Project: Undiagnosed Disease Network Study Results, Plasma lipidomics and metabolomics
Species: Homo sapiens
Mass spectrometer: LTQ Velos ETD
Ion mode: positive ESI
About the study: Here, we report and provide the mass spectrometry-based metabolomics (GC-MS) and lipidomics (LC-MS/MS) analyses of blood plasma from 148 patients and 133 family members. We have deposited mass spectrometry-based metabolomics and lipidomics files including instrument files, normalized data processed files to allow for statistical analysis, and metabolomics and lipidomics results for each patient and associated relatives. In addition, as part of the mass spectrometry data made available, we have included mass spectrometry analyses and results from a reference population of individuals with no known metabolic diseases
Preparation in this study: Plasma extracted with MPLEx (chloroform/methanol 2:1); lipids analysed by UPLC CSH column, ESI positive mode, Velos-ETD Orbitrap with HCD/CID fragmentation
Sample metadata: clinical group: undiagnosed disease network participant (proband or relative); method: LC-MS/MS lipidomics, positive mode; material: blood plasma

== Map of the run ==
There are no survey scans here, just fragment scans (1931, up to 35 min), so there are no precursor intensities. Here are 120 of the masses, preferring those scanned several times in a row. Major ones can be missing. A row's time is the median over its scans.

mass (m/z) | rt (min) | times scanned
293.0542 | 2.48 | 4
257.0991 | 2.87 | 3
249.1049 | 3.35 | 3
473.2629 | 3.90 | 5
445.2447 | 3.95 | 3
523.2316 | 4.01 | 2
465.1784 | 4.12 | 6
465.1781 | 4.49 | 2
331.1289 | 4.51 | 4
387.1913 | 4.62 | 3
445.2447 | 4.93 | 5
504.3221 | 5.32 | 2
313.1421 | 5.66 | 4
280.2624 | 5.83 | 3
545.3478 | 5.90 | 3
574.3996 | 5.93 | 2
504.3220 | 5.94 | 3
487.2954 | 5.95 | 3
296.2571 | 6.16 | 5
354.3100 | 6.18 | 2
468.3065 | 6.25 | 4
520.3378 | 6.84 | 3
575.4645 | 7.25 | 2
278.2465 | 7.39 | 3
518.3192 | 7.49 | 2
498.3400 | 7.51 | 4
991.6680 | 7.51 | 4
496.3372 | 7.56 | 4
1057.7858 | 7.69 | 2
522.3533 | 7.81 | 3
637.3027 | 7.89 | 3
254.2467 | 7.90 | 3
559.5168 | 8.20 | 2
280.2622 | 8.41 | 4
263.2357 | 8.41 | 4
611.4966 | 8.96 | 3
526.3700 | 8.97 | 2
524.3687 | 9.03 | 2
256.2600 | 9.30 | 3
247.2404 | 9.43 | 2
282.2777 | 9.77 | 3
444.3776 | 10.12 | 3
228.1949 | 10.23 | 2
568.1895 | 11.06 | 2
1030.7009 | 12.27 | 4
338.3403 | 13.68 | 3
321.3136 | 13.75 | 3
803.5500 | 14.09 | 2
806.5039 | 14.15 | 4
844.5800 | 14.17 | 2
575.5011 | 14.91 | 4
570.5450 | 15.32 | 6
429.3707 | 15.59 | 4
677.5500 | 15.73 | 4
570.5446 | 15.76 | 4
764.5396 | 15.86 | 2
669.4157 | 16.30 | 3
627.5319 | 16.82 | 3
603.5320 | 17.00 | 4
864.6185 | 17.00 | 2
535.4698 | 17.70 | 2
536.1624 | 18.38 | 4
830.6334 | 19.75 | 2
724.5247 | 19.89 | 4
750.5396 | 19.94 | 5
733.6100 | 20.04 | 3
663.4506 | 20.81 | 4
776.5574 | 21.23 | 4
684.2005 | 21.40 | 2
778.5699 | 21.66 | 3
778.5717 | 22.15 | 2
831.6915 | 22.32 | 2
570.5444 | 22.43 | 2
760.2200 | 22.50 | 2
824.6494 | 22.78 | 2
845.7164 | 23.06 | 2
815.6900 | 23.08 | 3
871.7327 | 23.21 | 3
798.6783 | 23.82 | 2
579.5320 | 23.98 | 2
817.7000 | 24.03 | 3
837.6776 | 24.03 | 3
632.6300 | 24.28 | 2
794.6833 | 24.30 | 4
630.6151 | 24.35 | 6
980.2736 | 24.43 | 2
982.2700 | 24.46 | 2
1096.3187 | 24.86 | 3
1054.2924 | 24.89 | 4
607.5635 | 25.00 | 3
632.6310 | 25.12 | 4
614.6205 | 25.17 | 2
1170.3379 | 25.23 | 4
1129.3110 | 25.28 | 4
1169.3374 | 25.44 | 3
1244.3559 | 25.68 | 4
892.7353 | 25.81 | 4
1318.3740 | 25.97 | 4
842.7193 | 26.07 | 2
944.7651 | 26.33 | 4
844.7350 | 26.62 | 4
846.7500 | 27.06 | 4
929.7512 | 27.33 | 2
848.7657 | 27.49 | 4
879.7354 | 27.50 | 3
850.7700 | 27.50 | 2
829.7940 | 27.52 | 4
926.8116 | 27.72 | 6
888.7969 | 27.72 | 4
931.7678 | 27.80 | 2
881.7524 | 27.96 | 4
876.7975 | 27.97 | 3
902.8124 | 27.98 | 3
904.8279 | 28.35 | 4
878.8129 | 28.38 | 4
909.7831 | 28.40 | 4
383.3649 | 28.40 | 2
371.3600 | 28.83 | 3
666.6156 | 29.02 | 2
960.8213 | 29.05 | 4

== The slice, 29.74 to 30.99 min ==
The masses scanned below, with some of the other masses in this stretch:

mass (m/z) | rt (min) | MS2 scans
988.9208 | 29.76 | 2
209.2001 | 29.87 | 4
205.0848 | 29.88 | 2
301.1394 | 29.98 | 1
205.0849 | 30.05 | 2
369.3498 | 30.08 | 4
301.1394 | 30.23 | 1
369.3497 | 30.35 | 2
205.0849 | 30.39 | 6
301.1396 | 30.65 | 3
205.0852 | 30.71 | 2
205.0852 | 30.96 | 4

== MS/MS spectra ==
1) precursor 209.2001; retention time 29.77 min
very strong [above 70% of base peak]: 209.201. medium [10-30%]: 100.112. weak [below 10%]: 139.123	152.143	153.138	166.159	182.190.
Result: Likely formula C13H24N2 ([M+H]+, ion C13H25N2+). Estimated probability 0.82.
Annotated peaks:
209.201 C13H25N2+ precursor
182.190 C12H24N+
166.159 C11H20N+
153.138 C9H17N2+
152.143 C10H18N+
139.123 C8H15N2+
100.112 C6H14N+

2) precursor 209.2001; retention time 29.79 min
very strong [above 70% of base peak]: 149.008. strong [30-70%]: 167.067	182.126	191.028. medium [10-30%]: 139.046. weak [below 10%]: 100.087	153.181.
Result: Ion formula C13H25N2+; adduct and structure open. This scan alone may not settle the call. Much of the strong signal is not assigned to this ion.

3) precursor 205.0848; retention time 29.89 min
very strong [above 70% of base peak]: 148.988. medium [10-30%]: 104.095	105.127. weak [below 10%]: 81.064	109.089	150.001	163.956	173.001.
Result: Ion formula C12H13O3+; adduct and structure open. This scan alone may not settle the call. Much of the strong signal is not assigned to this ion.

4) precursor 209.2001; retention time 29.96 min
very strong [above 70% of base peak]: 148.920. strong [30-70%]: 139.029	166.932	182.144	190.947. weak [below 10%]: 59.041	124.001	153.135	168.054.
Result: Ion formula C13H25N2+; adduct and structure open. This scan alone may not settle the call. Much of the strong signal is not assigned to this ion.

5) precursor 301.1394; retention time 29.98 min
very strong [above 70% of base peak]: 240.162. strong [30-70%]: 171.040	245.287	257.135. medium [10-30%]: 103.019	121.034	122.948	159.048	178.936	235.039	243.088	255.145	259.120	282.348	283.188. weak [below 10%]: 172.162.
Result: Best ion formula, uncertain: C16H22NaO4+. This scan alone may not settle the call.

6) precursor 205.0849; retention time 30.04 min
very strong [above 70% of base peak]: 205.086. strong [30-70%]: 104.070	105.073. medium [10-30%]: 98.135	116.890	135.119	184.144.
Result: Best ion formula, uncertain: C12H13O3+. This scan alone may not settle the call.

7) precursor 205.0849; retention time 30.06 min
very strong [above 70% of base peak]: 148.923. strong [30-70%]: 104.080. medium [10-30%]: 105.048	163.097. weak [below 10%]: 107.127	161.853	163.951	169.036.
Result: Best ion formula, uncertain: C12H13O3+. This scan alone may not settle the call. Much of the strong signal is not assigned to this ion.

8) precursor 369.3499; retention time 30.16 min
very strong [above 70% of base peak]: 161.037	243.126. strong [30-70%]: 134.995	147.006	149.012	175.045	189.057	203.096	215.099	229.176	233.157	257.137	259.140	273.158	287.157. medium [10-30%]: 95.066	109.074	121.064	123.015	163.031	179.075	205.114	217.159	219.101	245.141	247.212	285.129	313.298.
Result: Ion formula C27H45+; adduct and structure open. This scan alone may not settle the call. Much of the strong signal is not assigned to this ion.

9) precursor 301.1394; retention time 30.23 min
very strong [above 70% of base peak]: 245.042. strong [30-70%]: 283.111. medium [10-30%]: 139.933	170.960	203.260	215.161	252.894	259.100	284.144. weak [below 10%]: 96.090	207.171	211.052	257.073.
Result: Best ion formula, uncertain: C16H22NaO4+. This scan alone may not settle the call.

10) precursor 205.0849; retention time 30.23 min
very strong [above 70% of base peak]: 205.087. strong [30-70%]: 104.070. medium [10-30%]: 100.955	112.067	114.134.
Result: Best ion formula, uncertain: C12H13O3+.

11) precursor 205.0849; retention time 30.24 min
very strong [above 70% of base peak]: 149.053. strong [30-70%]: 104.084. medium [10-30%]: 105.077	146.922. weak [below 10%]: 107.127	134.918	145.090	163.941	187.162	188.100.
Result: Best ion formula, uncertain: C12H13O3+. This scan alone may not settle the call. Much of the strong signal is not assigned to this ion.

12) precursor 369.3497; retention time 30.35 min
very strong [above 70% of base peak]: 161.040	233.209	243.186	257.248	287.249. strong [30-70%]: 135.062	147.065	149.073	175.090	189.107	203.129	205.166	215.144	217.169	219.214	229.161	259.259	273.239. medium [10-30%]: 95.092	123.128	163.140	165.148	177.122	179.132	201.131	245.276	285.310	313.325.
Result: Best ion formula, uncertain: C27H45+. This scan alone may not settle the call. Much of the strong signal is not assigned to this ion.

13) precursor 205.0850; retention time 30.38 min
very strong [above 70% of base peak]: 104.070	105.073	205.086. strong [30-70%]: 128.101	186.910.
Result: Best ion formula, uncertain: C12H13O3+. This scan alone may not settle the call.

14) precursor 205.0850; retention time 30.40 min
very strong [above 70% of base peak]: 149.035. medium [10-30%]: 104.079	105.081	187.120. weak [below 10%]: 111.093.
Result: Best ion formula, uncertain: C12H13O3+. This scan alone may not settle the call. Much of the strong signal is not assigned to this ion.

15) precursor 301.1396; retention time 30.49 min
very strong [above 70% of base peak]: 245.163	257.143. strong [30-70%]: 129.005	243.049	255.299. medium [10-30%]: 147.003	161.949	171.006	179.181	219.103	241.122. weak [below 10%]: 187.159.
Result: Best ion formula, uncertain: C16H22NaO4+. This scan alone may not settle the call.

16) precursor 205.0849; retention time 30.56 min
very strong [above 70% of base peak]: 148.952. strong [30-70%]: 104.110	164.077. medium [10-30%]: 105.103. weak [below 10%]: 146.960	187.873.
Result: Best ion formula, uncertain: C12H13O3+. This scan alone may not settle the call. Much of the strong signal is not assigned to this ion.

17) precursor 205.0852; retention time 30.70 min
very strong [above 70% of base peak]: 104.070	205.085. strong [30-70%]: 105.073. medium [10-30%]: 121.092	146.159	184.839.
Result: Best ion formula, uncertain: C12H13O3+. This scan alone may not settle the call.

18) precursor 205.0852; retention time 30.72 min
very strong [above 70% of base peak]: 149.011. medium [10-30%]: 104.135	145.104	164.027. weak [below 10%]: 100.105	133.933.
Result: Best ion formula, uncertain: C12H13O3+. This scan alone may not settle the call. Much of the strong signal is not assigned to this ion.

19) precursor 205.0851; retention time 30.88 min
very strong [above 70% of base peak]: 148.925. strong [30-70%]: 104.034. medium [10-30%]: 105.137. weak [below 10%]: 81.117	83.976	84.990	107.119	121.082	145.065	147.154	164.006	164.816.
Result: Best ion formula, uncertain: C12H13O3+. This scan alone may not settle the call. Much of the strong signal is not assigned to this ion.

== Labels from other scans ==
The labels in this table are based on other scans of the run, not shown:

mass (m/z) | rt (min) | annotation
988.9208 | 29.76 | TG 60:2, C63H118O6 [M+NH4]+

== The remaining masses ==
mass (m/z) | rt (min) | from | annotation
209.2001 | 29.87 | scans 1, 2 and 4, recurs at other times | probably C13H24N2 [M+H]+ (perhaps background, or a peak's tail)
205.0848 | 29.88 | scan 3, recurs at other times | probably C12H13O3+ (the spectrum may be mixed) (perhaps background, or a peak's tail)
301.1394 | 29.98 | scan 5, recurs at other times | tentatively C16H22NaO4+ (perhaps background, or a peak's tail)
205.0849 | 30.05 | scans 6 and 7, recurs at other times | tentatively C12H13O3+ (perhaps background, or a peak's tail)
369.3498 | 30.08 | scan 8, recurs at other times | probably C27H45+ (the spectrum may be mixed) (perhaps background, or a peak's tail)
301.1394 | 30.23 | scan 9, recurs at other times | tentatively C16H22NaO4+ (perhaps background, or a peak's tail)
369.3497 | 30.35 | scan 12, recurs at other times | tentatively C27H45+ (the spectrum may be mixed) (perhaps background, or a peak's tail)
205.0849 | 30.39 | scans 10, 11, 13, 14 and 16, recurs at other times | tentatively C12H13O3+ (perhaps background, or a peak's tail)
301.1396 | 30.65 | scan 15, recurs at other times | tentatively C16H22NaO4+ (perhaps background, or a peak's tail)
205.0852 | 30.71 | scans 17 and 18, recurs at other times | tentatively C12H13O3+ (perhaps background, or a peak's tail)
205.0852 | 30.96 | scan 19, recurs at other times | tentatively C12H13O3+ (the spectrum may be mixed) (perhaps background, or a peak's tail)